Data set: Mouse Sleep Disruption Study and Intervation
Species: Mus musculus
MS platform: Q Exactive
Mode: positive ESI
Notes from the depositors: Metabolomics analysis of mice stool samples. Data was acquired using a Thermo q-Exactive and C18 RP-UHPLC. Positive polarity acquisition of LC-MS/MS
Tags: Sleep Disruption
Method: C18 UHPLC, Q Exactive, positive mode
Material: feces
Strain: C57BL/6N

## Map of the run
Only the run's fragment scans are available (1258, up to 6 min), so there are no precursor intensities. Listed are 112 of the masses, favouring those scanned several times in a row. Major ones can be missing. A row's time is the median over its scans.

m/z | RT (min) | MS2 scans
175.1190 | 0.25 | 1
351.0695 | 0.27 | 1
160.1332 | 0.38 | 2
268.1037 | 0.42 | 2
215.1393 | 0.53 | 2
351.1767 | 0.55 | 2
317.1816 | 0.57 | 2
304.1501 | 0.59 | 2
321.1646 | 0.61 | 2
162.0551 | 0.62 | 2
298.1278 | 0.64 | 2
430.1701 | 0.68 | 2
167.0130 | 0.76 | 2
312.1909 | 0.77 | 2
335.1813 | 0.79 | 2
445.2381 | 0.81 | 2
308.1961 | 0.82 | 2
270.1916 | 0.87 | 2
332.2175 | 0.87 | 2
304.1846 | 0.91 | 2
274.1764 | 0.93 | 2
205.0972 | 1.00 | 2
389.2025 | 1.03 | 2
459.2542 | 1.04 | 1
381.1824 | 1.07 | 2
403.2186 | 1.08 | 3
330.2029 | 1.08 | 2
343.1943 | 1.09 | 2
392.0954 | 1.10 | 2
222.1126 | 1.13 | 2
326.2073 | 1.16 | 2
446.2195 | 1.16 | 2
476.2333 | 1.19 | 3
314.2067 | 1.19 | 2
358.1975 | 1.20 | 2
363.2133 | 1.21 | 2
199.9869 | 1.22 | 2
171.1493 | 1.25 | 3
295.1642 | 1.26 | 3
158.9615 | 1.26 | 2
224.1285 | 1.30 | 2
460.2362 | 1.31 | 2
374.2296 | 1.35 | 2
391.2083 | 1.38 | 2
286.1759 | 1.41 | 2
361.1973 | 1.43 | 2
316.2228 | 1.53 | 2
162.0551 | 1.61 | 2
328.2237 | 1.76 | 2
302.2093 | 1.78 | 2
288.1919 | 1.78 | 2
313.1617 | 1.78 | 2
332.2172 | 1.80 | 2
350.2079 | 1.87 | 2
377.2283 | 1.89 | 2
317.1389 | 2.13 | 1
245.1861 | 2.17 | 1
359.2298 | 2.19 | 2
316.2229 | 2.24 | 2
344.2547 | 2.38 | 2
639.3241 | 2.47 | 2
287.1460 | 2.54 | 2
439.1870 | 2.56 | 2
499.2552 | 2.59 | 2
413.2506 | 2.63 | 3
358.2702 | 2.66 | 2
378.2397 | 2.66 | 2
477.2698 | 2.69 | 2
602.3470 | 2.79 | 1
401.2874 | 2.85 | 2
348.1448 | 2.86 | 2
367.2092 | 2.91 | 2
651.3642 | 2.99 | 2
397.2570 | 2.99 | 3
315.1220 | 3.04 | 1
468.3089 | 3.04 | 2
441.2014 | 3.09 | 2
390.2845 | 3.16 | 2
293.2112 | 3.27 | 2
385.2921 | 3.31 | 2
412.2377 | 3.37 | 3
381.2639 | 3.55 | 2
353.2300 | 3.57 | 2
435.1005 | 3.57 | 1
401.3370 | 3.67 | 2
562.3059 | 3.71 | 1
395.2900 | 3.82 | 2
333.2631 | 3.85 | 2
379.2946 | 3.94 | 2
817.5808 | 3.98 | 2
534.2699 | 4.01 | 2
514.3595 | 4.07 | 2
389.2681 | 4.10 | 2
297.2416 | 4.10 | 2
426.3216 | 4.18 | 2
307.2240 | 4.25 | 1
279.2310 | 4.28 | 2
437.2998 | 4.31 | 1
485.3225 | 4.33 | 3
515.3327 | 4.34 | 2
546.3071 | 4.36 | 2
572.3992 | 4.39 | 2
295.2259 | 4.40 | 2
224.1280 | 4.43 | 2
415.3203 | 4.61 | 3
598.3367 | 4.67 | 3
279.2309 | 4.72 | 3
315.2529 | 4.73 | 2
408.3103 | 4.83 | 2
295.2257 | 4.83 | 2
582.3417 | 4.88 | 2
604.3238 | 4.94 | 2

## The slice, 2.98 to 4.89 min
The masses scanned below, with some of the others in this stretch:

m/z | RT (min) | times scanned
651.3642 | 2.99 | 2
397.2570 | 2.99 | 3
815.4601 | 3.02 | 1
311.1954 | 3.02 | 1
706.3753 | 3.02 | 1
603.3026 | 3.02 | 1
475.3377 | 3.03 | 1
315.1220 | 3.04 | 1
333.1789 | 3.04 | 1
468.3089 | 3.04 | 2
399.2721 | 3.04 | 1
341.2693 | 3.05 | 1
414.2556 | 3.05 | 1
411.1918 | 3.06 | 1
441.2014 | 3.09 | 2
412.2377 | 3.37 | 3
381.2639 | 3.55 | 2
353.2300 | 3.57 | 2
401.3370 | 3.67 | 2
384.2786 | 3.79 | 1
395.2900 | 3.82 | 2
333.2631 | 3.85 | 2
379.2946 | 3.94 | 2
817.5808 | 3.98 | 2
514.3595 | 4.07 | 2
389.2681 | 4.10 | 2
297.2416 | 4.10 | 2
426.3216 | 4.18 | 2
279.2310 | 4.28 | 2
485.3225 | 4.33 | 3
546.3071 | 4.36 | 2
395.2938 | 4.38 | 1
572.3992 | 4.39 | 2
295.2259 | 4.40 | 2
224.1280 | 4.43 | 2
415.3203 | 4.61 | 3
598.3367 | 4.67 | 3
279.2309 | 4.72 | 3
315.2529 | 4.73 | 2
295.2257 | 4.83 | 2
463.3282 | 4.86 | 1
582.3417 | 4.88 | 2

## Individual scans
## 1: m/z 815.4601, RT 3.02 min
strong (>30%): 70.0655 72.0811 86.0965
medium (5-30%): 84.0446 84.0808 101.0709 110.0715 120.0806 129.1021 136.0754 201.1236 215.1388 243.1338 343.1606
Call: By mass alone: 120.0806 C8H10N+, 101.0709 C4H9N2O+, 86.0965 C5H12N+, 84.0808 C5H10N+, 84.0446 C4H6NO+, 72.0811 C4H10N+, 70.0655 C4H8N+. Formula: undetermined. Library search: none.

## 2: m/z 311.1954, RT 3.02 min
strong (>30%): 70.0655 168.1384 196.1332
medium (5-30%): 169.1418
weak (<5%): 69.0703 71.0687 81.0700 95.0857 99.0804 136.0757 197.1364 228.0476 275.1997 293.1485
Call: C16H27N2O4+; most likely C16H26N2O4 as [M+H]+. No structure assigned. This scan alone may not settle the call. (p = 0.86).
Assigned peaks:
- 70.0655 = C4H8N+
- 81.0700 = C6H9+
- 136.0757 = C8H10NO+
- 168.1384 = C10H18NO+
- 196.1332 = C11H18NO2+
Structure candidates for C16H26N2O4 [M+H]+, most likely first:
- CCCCCC(=O)N1CCCC1C(=O)N1CCCC1C(=O)O (in silico): 13%
- something else: 87%

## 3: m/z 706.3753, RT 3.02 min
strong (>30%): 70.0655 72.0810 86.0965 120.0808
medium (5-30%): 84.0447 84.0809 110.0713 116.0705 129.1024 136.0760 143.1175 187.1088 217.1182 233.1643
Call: By mass alone: 120.0808 C8H10N+, 116.0705 C5H10NO2+, 86.0965 C5H12N+, 84.0809 C5H10N+, 84.0447 C4H6NO+, 72.0810 C4H10N+, 70.0655 C4H8N+. Formula: undetermined. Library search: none.

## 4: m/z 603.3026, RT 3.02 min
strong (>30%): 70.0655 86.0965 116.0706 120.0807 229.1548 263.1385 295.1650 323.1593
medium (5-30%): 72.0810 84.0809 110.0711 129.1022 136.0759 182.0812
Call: C30H43N4O9+; most likely C30H42N4O9 as [M+H]+. No structure assigned. This scan alone may not settle the call. (p = 0.84).
Assigned peaks:
- 70.0655 = C4H8N+
- 72.0810 = C4H10N+
- 84.0809 = C5H10N+
- 86.0965 = C5H12N+
- 110.0711 = C5H8N3+
- 116.0706 = C5H10NO2+
- 120.0807 = C8H10N+
- 136.0759 = C8H10NO+
- 182.0812 = C9H12NO3+
- 229.1548 = C11H21N2O3+
- 263.1385 = C14H19N2O3+
- 295.1650 = C15H23N2O4+
- 323.1593 = C16H23N2O5+

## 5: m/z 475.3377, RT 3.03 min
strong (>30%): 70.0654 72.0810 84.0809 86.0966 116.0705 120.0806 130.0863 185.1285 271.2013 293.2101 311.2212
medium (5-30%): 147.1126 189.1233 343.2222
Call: By mass alone: 120.0806 C8H10N+, 116.0705 C5H10NO2+, 86.0966 C5H12N+, 84.0809 C5H10N+, 72.0810 C4H10N+, 70.0654 C4H8N+. Tentative formulas, best first: C24H47N2O7+ 0.19. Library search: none.

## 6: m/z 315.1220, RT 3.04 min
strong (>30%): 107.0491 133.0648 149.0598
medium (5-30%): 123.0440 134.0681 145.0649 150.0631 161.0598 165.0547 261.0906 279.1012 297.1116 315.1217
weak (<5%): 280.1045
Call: C18H19O5+; most likely C18H18O5 as [M+H]+. No structure assigned. (p = 0.97). Class: Furanoid lignans.
Assigned peaks:
- 107.0491 = C7H7O+
- 123.0440 = C7H7O2+
- 133.0648 = C9H9O+
- 145.0649 = C10H9O+
- 149.0598 = C9H9O2+
- 161.0598 = C10H9O2+
- 165.0547 = C9H9O3+
- 261.0906 = C18H13O2+ (3 H2O lost)
- 279.1012 = C18H15O3+ (2 H2O lost)
- 297.1116 = C18H17O4+ (H2O lost)
- 315.1217 = C18H19O5+ precursor
Structure candidates for C18H18O5 [M+H]+, most likely first:
- 5-Hydroxyenterolactone, O=C1OCC(Cc2cccc(O)c2)C1Cc1cc(O)cc(O)c1: 26%
- 4'-Hydroxyenterolactone, O=C1OCC(Cc2ccc(O)c(O)c2)C1Cc1cccc(O)c1: 10%
- 4-Hydroxyenterolactone, O=C1OCC(Cc2cccc(O)c2)C1Cc1ccc(O)c(O)c1: 8%
- 6'-Hydroxyenterolactone, O=C1OCC(Cc2cc(O)ccc2O)C1Cc1cccc(O)c1: 4%
- 6-Hydroxyenterolactone, O=C1OCC(Cc2cccc(O)c2)C1Cc1cc(O)ccc1O: 4%
- something else: 48%

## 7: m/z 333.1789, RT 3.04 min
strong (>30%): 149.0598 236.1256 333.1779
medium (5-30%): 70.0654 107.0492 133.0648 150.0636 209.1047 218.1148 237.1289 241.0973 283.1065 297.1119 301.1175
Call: Elutes with scan 2, and the two masses fit one molecule, C16H26N2O4, as [M+H]+ there and [M+Na]+ here. The ion is then C16H26N2NaO4+.
Assigned peaks:
- 70.0654 = C4H8N+
- 107.0492 = C7H7O+
- 133.0648 = C9H9O+
- 149.0598 = C9H9O2+
- 218.1148 = C11H17NNaO2+
- 236.1256 = C11H19NNaO3+ (C5H7NO lost)
- 333.1779 = C16H26N2NaO4+ precursor

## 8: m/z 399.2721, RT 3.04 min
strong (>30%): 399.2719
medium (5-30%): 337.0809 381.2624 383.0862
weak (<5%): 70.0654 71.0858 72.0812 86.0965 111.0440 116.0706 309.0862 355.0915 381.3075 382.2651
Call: Mass differences fit H2O to 381.2624. By mass alone: 116.0706 C5H10NO2+, 86.0965 C5H12N+, 72.0812 C4H10N+, 71.0858 C5H11+, 70.0654 C4H8N+. Formula: undetermined. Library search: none.

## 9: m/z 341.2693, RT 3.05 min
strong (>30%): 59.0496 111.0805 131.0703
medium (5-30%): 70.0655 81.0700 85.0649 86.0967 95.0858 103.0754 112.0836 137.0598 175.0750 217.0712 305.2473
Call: C20H37O4+; most likely C20H36O4 as [M+H]+. No structure assigned. This scan alone may not settle the call. (p = 0.76).
Assigned peaks:
- 59.0496 = C3H7O+
- 81.0700 = C6H9+
- 85.0649 = C5H9O+
- 95.0858 = C7H11+
- 103.0754 = C5H11O2+
- 111.0805 = C7H11O+
- 131.0703 = C6H11O3+
- 137.0598 = C8H9O2+
- 305.2473 = C20H33O2+ (2 H2O lost)

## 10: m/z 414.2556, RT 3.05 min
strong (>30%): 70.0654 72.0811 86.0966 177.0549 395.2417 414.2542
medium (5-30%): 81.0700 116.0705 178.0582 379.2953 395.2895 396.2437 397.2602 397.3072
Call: By mass alone: 116.0705 C5H10NO2+, 86.0966 C5H12N+, 81.0700 C6H9+, 72.0811 C4H10N+, 70.0654 C4H8N+. Formula: undetermined. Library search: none.

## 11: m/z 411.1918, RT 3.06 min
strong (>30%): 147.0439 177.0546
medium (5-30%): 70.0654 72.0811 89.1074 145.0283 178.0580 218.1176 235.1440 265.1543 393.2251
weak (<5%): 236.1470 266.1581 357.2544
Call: [M+H]+ of C23H26N2O5, probably COc1cc(C=CC(=O)NCCCCNC(=O)C=Cc2ccc(O)cc2)ccc1O. (p = 0.71). Class: Cinnamic acids and derivatives.
Assigned peaks:
- 70.0654 = C4H8N+
- 72.0811 = C4H10N+
- 89.1074 = C4H13N2+
- 145.0283 = C9H5O2+
- 147.0439 = C9H7O2+ coumaroyl acylium
- 177.0546 = C10H9O3+ feruloyl acylium
- 218.1176 = C13H16NO2+ from *CCCCNC(=O)C=Cc1ccc(O)cc1
- 235.1440 = C13H19N2O2+ from *NCCCCNC(=O)C=Cc1ccc(O)cc1
- 265.1543 = C14H21N2O3+
Structure candidates for C23H26N2O5 [M+H]+, most likely first:
- COc1cc(C=CC(=O)NCCCCNC(=O)C=Cc2ccc(O)cc2)ccc1O: 71%
- Coumaroyl feruloylputrescine, COc1cc(C=CC(=O)N(CCCCN)C(=O)C=Cc2ccc(O)cc2)ccc1O: 4%
- something else: 25%

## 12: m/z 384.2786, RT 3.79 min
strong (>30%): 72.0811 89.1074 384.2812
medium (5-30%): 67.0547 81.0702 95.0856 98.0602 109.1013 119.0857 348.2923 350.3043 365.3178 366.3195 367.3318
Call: By mass alone: 119.0857 C9H11+, 109.1013 C8H13+, 95.0856 C7H11+, 89.1074 C4H13N2+, 81.0702 C6H9+, 72.0811 C4H10N+, 67.0547 C5H7+. Formula: undetermined. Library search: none.

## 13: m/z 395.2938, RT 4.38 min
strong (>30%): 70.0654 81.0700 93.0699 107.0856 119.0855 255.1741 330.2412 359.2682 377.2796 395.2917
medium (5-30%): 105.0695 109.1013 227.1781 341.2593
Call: By mass alone: 119.0855 C9H11+, 109.1013 C8H13+, 107.0856 C8H11+, 105.0695 C8H9+, 93.0699 C7H9+, 81.0700 C6H9+, 70.0654 C4H8N+. Formula: undetermined. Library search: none.

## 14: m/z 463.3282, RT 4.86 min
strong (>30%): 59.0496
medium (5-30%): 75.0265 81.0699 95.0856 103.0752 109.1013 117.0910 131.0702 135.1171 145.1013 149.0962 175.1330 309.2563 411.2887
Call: By mass alone: 145.1013 C11H13+, 135.1171 C10H15+, 109.1013 C8H13+, 95.0856 C7H11+, 81.0699 C6H9+, 59.0496 C3H7O+. Tentative formulas, best first: C24H47O8+ 0.09. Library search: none.

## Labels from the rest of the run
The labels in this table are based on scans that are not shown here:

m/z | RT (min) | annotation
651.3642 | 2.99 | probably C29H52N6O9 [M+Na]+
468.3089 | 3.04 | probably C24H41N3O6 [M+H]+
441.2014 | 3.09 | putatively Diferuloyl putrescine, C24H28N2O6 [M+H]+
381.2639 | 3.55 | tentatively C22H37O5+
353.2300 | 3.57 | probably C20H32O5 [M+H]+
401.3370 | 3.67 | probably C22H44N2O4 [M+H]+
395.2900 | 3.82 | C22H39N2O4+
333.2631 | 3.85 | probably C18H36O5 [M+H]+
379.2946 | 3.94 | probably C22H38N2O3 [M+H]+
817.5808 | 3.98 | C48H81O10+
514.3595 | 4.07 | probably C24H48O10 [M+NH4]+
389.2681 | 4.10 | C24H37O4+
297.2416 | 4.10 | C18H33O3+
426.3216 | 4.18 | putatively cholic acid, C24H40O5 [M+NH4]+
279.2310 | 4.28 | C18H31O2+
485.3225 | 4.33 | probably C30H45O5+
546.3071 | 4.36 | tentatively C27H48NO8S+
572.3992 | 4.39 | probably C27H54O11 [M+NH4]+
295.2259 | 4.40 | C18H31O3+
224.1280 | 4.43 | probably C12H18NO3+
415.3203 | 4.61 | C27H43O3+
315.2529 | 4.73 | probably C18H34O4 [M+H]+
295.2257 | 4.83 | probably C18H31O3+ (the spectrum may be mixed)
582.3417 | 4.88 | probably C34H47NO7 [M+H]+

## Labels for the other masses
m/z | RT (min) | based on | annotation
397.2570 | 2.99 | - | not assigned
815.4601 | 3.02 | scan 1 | not assigned
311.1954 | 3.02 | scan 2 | probably C16H26N2O4 [M+H]+
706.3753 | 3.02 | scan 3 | not assigned
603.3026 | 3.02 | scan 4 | probably C30H42N4O9 [M+H]+
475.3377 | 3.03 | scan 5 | not assigned
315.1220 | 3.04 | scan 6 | probably C18H18O5 [M+H]+
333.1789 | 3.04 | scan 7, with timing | probably [M+Na]+ of the molecule that gives 311.1954 (C16H26N2O4)
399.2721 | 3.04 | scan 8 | not assigned
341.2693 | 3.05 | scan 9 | probably C20H36O4 [M+H]+
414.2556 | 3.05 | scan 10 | not assigned
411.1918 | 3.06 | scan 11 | likely COc1cc(C=CC(=O)NCCCCNC(=O)C=Cc2ccc(O)cc2)ccc1O, C23H26N2O5 [M+H]+
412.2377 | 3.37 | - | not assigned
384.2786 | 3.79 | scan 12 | not assigned
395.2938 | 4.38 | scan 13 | not assigned
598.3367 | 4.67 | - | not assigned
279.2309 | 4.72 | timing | probably [M+H-2H2O]+ of the molecule that gives 315.2529 (C18H34O4)
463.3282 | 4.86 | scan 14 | not assigned

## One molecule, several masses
- At 3.02 min, 2 masses probably come from one molecule, C16H26N2O4: 311.1954 [M+H]+ and 333.1789 [M+Na]+.
- At 4.73 min, 2 masses probably come from one molecule, C18H34O4: 315.2529 [M+H]+ and 279.2309 [M+H-2H2O]+.